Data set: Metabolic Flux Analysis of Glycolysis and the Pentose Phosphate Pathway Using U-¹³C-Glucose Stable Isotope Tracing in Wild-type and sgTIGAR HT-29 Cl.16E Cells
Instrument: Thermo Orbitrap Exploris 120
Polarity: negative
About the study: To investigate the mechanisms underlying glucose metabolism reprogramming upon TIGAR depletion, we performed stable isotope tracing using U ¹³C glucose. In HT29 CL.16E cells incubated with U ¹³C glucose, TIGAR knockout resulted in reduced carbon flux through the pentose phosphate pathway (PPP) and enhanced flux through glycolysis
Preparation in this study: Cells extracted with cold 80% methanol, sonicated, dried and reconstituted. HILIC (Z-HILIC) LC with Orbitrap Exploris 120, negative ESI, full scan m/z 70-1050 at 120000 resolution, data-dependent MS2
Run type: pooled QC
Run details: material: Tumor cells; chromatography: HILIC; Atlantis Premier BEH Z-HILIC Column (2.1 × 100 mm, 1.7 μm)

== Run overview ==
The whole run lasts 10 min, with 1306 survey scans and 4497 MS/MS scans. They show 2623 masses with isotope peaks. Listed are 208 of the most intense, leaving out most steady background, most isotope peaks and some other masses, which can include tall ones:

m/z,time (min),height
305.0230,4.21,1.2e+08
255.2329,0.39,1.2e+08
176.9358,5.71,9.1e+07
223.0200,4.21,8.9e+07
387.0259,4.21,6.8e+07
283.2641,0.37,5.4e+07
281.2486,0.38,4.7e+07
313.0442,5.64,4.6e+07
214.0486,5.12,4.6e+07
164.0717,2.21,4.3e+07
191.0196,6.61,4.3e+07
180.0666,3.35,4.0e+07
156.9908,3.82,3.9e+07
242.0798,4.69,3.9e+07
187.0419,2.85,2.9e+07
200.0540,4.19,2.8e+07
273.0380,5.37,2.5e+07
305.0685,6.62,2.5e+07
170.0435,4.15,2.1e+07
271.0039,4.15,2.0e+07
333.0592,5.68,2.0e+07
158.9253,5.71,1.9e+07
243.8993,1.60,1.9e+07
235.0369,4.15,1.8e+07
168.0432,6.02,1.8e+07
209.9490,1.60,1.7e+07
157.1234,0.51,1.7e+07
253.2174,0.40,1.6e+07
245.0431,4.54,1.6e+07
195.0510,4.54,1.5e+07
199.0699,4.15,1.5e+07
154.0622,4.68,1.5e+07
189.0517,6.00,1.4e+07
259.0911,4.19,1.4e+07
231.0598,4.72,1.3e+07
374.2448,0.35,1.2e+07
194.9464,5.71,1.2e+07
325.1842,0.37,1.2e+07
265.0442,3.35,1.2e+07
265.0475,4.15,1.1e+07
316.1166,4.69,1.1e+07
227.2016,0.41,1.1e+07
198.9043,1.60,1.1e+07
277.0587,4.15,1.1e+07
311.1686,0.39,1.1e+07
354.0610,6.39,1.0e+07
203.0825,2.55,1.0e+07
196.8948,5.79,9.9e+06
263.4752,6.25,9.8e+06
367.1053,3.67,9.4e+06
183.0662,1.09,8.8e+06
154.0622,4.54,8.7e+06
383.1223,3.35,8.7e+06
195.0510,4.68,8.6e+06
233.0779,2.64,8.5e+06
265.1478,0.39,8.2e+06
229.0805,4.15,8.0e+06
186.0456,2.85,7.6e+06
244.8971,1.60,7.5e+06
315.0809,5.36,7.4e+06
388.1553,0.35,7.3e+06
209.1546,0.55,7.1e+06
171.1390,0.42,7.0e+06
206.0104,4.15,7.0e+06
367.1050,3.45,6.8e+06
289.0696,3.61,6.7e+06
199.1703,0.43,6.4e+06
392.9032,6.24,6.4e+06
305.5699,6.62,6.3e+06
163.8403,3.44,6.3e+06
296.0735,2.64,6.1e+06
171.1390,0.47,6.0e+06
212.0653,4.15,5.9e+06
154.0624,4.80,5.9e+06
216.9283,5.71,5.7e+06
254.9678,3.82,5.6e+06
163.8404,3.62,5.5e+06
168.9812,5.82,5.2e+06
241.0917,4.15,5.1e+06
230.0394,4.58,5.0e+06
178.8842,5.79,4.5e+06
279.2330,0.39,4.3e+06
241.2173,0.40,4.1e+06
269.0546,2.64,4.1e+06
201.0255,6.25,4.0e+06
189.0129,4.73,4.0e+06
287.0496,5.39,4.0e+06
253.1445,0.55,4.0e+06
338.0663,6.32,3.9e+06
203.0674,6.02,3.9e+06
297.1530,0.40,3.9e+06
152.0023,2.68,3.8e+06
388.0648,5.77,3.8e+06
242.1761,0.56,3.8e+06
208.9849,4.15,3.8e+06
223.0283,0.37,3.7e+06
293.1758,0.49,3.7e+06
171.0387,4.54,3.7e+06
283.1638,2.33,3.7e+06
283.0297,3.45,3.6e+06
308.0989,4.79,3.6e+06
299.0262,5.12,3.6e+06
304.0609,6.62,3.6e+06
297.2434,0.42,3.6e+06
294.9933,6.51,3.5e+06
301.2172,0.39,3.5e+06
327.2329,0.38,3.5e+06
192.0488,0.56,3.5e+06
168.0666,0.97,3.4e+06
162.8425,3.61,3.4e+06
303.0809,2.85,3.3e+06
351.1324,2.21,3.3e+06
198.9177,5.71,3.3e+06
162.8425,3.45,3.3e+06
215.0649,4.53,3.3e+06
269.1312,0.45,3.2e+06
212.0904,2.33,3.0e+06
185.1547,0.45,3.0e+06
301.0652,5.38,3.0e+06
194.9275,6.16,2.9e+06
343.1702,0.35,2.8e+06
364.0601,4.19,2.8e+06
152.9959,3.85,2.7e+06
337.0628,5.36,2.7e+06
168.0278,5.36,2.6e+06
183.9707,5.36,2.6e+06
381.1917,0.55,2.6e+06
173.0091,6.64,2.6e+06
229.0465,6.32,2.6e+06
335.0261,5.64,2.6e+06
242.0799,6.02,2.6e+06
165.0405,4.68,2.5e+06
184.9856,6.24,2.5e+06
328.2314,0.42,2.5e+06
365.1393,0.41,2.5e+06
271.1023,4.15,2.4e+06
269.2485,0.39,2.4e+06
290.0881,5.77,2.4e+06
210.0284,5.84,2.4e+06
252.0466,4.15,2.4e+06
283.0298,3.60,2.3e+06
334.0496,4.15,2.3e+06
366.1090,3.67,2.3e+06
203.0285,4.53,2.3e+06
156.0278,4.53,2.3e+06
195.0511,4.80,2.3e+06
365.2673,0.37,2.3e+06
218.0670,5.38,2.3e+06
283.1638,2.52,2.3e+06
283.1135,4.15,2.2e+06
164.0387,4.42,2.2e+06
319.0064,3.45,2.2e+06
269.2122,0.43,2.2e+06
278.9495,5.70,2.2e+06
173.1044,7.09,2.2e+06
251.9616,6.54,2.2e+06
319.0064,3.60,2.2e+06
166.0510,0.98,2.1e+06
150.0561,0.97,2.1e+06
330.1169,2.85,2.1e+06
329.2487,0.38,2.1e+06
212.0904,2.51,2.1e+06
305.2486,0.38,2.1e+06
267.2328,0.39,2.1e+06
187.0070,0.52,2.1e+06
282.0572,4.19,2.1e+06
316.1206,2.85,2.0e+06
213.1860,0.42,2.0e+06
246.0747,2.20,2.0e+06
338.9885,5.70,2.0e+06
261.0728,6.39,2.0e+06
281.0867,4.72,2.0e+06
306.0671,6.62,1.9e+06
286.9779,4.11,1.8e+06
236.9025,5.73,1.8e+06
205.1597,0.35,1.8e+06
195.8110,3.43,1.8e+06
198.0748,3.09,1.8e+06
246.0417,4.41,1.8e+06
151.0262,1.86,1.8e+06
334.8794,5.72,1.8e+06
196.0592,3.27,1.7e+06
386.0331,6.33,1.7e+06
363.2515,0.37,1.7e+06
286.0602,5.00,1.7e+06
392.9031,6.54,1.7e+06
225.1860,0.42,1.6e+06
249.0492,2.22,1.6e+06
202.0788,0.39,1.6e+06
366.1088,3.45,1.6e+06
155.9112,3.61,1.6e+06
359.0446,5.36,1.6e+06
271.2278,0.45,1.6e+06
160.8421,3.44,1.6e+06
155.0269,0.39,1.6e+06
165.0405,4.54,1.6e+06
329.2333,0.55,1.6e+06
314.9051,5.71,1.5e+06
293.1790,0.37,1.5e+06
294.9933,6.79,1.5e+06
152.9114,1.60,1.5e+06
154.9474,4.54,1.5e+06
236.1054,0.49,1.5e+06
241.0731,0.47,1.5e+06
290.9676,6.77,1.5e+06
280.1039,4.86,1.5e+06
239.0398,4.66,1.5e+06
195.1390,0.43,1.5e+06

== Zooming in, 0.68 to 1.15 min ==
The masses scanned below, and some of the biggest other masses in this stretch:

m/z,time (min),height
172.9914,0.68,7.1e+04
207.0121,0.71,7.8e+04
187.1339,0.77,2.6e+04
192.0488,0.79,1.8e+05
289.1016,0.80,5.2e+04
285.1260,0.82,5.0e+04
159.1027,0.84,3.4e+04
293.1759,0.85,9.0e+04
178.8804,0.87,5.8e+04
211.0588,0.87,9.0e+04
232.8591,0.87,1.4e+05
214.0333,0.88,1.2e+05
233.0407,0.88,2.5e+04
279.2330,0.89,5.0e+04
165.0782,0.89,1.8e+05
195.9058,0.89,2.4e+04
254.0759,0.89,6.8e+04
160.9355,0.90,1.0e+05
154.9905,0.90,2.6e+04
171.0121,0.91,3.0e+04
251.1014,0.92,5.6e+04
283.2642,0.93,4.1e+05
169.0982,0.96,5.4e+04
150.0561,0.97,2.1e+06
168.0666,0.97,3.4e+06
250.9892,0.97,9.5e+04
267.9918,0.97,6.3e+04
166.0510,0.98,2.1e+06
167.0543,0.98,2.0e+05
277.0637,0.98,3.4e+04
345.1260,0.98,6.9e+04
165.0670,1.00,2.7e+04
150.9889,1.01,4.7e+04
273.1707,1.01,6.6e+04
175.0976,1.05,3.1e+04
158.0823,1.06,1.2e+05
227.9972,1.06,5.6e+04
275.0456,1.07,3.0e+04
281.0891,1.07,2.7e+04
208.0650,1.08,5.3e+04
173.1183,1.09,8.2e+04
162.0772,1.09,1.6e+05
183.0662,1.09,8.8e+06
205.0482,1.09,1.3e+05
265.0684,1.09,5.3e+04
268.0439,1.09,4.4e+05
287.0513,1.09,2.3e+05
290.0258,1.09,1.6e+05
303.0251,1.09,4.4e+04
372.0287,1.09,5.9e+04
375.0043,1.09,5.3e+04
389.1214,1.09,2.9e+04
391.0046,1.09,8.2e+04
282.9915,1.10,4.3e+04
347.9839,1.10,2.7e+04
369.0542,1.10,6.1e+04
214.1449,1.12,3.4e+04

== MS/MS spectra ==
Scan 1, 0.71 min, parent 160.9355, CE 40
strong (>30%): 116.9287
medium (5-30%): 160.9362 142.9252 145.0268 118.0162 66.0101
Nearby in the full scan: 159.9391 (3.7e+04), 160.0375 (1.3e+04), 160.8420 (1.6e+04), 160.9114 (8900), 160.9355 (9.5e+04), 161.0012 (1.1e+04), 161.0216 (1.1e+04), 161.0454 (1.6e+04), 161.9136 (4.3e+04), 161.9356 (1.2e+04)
Reads as inorganic or metal-containing ion. Estimated probability 0.80.

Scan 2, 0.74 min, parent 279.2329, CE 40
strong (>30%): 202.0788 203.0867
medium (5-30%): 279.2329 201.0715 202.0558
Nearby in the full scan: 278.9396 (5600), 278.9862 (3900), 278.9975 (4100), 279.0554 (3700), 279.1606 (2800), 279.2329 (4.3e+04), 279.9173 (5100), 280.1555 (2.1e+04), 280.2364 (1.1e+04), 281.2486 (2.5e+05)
Ion formula probably C18H31O2-. Some main peaks are unassigned, so the spectrum may be mixed.

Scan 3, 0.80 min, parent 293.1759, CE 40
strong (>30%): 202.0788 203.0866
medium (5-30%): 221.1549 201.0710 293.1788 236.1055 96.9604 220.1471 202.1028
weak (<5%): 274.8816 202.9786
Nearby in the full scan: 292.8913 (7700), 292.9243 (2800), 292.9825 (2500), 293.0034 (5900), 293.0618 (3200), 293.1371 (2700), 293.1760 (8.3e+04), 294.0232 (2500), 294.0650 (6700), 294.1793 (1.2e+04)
Ion formula probably C17H25O4-. Some main peaks are unassigned, so the spectrum may be mixed.

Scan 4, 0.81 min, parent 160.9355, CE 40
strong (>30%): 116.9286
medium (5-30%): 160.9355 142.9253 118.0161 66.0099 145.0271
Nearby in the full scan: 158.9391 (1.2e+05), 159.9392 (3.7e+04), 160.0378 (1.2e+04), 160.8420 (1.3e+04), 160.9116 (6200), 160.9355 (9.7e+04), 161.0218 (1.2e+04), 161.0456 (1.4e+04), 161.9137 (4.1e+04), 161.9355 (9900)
Reads as inorganic or metal-containing ion. Estimated probability 0.80.

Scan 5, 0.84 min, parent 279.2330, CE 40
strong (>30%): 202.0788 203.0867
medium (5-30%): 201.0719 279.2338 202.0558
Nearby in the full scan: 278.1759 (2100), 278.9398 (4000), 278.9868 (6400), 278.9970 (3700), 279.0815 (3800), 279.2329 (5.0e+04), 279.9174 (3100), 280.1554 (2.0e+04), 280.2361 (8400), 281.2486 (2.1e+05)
Ion formula probably C18H31O2-. Some main peaks are unassigned, so the spectrum may be mixed.

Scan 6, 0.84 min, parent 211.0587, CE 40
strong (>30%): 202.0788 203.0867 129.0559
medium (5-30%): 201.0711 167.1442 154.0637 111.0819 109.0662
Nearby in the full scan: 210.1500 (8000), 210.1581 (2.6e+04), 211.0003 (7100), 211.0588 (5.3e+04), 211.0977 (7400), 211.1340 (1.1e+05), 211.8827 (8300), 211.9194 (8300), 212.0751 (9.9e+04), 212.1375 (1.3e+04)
Small ions: 129.0559 C6H9O3-, 111.0819 C7H11O-, 109.0662 C7H9O-. Formula: undetermined. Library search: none. The spectrum may be mixed.

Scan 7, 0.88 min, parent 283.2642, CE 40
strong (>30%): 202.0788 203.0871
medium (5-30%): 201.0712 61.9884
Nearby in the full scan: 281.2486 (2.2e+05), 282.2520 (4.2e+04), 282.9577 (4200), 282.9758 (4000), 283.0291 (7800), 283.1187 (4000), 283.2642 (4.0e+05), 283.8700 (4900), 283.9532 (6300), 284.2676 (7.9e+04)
Ion formula C18H35O2-; adduct and structure open. Some main peaks are unassigned, so the spectrum may be mixed.

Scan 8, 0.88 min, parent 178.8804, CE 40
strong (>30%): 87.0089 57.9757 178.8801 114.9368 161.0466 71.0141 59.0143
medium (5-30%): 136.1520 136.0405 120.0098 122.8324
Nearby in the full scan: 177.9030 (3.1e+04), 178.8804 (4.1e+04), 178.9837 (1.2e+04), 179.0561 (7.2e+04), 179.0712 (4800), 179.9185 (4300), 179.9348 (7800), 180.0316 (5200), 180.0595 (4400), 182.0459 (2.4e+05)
Formula: undetermined. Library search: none. The spectrum may be mixed.

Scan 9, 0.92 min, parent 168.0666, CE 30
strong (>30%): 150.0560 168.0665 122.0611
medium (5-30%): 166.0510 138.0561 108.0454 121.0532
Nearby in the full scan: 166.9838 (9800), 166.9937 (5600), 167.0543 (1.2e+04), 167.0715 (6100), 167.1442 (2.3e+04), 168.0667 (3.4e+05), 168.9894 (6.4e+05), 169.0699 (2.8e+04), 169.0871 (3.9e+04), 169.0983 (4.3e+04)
Level 2: pyridoxine | C8H11NO3 | [M-H]- | Cc1ncc(CO)c(CO)c1O Isomers are not excluded. Belongs to Organoheterocyclic compounds / Pyridines and derivatives.
Peaks:
108.0454 C6H6NO-
122.0611 C7H8NO-
138.0561 C7H8NO2-
150.0560 C8H8NO2-
168.0665 C8H10NO3- precursor

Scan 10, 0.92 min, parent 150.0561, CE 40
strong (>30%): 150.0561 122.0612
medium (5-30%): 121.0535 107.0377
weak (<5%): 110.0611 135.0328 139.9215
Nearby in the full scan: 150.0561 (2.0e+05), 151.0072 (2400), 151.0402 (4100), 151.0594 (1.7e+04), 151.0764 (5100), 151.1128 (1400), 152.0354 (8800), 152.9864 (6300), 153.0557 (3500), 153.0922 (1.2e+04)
Elutes with scan 9, and together they fit one molecule, C8H11NO3, as [M-H]- there and [M-H-H2O]- here. That would make the ion C8H8NO2-.
Peaks:
107.0377 C6H5NO-•
121.0535 C7H7NO-•
122.0612 C7H8NO-
150.0561 C8H8NO2- precursor

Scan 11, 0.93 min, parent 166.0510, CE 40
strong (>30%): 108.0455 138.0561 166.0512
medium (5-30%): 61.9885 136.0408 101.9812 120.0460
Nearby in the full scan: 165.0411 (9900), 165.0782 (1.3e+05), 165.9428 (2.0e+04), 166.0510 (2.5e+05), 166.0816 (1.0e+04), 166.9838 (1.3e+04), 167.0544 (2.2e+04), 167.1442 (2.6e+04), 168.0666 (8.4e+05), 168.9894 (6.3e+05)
Ion formula C8H8NO3-; adduct and structure open. Estimated probability 1.00. Likely class: Pyridines and derivatives.
Peaks:
108.0455 C6H6NO-
120.0460 C7H6NO-
136.0408 C7H6NO2-
138.0561 C7H8NO2-
166.0512 C8H8NO3- precursor

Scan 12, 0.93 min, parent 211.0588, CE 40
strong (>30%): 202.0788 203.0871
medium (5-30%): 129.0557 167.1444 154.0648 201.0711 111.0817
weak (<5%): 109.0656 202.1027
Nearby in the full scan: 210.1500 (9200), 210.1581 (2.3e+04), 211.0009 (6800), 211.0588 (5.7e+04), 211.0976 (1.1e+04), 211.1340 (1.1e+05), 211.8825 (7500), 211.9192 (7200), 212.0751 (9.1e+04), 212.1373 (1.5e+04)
Small ions: 129.0557 C6H9O3-, 111.0817 C7H11O-. Formula: undetermined. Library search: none. The spectrum may be mixed.

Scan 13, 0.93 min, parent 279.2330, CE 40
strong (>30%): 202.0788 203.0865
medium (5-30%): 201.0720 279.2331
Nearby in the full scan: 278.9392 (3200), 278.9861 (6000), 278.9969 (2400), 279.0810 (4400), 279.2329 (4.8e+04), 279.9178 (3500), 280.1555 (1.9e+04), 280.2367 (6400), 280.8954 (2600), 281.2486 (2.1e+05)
Ion formula probably C18H31O2-. Some main peaks are unassigned, so the spectrum may be mixed.

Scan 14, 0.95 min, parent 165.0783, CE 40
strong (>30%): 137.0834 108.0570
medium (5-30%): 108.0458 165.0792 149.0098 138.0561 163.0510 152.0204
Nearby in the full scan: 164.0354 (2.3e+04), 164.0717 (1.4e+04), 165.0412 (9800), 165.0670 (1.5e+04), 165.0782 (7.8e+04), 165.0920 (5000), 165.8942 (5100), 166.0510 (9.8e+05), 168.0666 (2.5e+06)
C7H9N4O-; most likely C7H10N4O as [M-H]-. No structure assigned. Estimated probability 0.94.
Peaks:
108.0458 C6H6NO-
108.0570 C5H6N3-
137.0834 C6H9N4-
165.0792 C7H9N4O- precursor
Structure candidates for C7H10N4O [M-H]-, most likely first:
4-amino-5-formamidomethyl-2-methylpyrimidine, Cc1ncc(CNC=O)c(N)n1 (51%)
none of these (49%)

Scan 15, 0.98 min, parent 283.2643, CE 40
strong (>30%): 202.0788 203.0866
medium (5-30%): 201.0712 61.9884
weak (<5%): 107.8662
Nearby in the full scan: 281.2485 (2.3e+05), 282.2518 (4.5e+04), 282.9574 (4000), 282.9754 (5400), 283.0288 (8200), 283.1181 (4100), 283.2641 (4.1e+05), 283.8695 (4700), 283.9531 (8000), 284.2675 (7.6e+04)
Ion formula C18H35O2-; adduct and structure open. Some main peaks are unassigned, so the spectrum may be mixed.

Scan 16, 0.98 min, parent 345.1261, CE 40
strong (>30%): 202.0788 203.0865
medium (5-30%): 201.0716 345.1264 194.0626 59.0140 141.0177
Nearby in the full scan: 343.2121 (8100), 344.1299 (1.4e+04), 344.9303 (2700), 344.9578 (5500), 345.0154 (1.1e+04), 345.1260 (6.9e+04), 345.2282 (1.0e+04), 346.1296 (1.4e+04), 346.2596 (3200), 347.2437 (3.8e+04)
Ion C19H22O4P-; neutral C19H23O4P, RDBE 9; structure open.

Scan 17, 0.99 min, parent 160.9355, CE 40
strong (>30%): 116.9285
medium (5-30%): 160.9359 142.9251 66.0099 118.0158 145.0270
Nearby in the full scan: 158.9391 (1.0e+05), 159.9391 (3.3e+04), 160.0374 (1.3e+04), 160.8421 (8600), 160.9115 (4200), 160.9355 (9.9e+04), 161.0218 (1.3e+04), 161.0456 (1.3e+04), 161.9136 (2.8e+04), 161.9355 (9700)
Reads as inorganic or metal-containing ion. Estimated probability 0.80.

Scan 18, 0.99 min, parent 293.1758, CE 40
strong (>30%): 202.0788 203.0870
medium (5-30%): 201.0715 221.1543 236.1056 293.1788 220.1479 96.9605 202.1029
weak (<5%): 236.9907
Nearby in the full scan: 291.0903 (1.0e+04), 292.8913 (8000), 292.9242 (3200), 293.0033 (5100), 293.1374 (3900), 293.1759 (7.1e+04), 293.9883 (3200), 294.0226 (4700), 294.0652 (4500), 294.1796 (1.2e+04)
Ion formula probably C17H25O4-. Some main peaks are unassigned, so the spectrum may be mixed.

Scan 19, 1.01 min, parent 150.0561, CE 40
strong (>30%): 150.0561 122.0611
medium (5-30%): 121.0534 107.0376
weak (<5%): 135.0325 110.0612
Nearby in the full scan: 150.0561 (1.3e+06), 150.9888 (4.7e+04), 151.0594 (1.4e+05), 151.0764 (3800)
Comes out with scan 9, and together they fit one molecule, C8H11NO3, as [M-H]- there and [M-H-H2O]- here. That would make the ion C8H8NO2-.
Peaks:
107.0376 C6H5NO-•
121.0534 C7H7NO-•
122.0611 C7H8NO-
150.0561 C8H8NO2- precursor

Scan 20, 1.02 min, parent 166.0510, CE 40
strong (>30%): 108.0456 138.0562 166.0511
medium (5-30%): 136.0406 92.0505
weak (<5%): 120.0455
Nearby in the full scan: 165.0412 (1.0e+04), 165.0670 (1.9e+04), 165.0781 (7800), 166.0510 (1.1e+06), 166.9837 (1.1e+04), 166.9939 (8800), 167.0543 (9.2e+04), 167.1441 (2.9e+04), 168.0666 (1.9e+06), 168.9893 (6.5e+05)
[M-H]- of Pyridoxal (C8H9NO3); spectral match. Cc1ncc(CO)c(C=O)c1O. (Pyridines and derivatives).
Peaks:
92.0505 C6H6N-
108.0456 C6H6NO-
120.0455 C7H6NO-
136.0406 C7H6NO2-
138.0562 C7H8NO2-
166.0511 C8H8NO3- precursor

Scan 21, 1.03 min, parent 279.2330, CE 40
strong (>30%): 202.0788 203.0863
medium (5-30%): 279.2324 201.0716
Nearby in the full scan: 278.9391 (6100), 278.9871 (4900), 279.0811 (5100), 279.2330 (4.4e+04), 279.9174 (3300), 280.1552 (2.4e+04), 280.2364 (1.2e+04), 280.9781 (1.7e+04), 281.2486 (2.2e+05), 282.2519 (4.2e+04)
Ion formula probably C18H31O2-. Some main peaks are unassigned, so the spectrum may be mixed.

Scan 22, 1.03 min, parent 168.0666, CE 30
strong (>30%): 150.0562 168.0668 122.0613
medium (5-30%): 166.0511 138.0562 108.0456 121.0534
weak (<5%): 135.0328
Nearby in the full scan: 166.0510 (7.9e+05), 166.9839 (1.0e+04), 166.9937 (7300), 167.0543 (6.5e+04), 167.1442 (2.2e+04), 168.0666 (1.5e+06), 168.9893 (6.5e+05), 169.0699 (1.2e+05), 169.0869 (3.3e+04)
pyridoxine, C8H11NO3, [M-H]-, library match (level 2). SMILES Cc1ncc(CO)c(CO)c1O A positional isomer or stereoisomer could give the same spectrum. Class: Organoheterocyclic compounds / Pyridines and derivatives.
Peaks:
108.0456 C6H6NO-
122.0613 C7H8NO-
138.0562 C7H8NO2-
150.0562 C8H8NO2-
168.0668 C8H10NO3- precursor

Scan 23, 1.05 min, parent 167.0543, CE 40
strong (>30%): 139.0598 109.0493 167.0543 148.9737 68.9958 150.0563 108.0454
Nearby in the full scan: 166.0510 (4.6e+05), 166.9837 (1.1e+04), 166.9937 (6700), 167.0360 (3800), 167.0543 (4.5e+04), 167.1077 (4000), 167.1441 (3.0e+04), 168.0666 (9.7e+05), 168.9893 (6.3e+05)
Ion formula C8H8NO3-; adduct and structure open. What was isolated is the M+1 isotope of that ion. The spectrum may be mixed.

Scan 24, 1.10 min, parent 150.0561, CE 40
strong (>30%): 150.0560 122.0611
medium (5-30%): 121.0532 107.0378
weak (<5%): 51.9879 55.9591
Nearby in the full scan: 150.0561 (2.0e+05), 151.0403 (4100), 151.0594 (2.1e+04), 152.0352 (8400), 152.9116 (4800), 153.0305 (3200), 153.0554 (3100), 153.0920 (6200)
Elutes with scan 9, and the two masses fit one molecule, C8H11NO3, as [M-H]- there and [M-H-H2O]- here. So this ion is probably C8H8NO2-.
Peaks:
107.0378 C6H5NO-•
121.0532 C7H7NO-•
122.0611 C7H8NO-
150.0560 C8H8NO2- precursor

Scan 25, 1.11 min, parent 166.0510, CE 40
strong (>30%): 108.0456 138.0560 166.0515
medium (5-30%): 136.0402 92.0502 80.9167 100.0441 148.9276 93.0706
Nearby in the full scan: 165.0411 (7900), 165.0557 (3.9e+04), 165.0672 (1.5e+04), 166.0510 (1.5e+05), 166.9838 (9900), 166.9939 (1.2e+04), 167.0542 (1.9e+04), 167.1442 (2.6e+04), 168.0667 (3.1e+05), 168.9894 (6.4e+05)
Ion formula C8H8NO3-; adduct and structure open. Estimated probability 1.00. Likely class: Pyridines and derivatives.
Peaks:
92.0502 C6H6N-
108.0456 C6H6NO-
136.0402 C7H6NO2-
138.0560 C7H8NO2-
166.0515 C8H8NO3- precursor

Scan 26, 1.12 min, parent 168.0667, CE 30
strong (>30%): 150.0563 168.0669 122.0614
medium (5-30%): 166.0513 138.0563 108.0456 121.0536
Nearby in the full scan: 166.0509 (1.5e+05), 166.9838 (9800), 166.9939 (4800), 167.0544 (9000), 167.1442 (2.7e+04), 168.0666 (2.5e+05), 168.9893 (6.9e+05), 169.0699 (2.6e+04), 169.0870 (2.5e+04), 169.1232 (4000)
C8H11NO3, seen as [M-H]-. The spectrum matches pyridoxine, Cc1ncc(CO)c(CO)c1O (MSI level 2). Compound class: Organoheterocyclic compounds > Pyridines and derivatives.
Peaks:
108.0456 C6H6NO-
122.0614 C7H8NO-
138.0563 C7H8NO2-
150.0563 C8H8NO2-
168.0669 C8H10NO3- precursor

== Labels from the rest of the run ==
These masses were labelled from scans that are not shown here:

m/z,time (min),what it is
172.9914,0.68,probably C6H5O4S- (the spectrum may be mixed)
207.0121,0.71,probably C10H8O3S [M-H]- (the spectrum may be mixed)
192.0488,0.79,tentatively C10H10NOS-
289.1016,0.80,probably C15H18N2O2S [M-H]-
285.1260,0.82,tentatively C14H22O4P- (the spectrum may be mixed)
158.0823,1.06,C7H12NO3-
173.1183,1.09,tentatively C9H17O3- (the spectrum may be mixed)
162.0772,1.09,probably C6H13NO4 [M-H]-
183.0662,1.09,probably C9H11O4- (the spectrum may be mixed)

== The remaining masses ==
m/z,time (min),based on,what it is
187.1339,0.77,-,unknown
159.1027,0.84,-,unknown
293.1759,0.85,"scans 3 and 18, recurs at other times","tentatively C17H25O4- (the spectrum may be mixed) (perhaps background, or a peak's tail)"
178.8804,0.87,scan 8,unknown
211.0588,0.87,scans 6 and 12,unknown
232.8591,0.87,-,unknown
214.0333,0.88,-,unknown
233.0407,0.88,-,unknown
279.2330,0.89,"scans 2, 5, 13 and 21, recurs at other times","tentatively C18H31O2- (the spectrum may be mixed) (perhaps background, or a peak's tail)"
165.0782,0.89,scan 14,probably C7H10N4O [M-H]-
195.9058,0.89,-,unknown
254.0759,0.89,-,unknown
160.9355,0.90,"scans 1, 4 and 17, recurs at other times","probably an inorganic or metal-containing ion (perhaps background, or a peak's tail)"
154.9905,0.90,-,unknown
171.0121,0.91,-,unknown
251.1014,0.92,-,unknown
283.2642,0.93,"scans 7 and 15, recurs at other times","probably C18H35O2- (the spectrum may be mixed) (perhaps background, or a peak's tail)"
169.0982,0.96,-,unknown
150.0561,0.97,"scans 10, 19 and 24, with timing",probably [M-H-H2O]- of the molecule that gives 168.0666 (putatively pyridoxine)
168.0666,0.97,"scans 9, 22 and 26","putatively pyridoxine, C8H11NO3 [M-H]-"
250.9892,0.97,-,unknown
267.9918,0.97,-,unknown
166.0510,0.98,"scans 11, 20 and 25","putatively Pyridoxal, C8H9NO3 [M-H]-"
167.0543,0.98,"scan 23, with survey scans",probably an isotope peak of 166.0510
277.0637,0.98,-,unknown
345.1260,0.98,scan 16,C19H22O4P-
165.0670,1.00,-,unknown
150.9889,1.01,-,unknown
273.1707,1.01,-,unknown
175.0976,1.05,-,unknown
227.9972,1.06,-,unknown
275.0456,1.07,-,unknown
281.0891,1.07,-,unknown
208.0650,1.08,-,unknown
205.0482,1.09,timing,probably [M+Na-2H]- of the molecule that gives 183.0662 (C9H12O4)
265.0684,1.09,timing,probably [M-H+CH3COONa]- of the molecule that gives 183.0662 (C9H12O4)
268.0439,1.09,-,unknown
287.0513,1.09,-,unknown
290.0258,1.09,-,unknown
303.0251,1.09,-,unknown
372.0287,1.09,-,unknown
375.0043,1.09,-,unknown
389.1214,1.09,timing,probably [2M+Na-2H]- of the molecule that gives 183.0662 (C9H12O4)
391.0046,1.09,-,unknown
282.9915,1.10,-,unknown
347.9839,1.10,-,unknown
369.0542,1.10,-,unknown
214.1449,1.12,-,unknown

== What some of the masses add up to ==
- At 0.97 min, 2 masses probably come from one molecule, putatively pyridoxine (C8H11NO3): 168.0666 [M-H]- and 150.0561 [M-H-H2O]-.
- At 1.09 min, 4 masses probably come from one molecule, C9H12O4: 183.0662 [M-H]-, 205.0482 [M+Na-2H]-, 265.0684 [M-H+CH3COONa]- and 389.1214 [2M+Na-2H]-.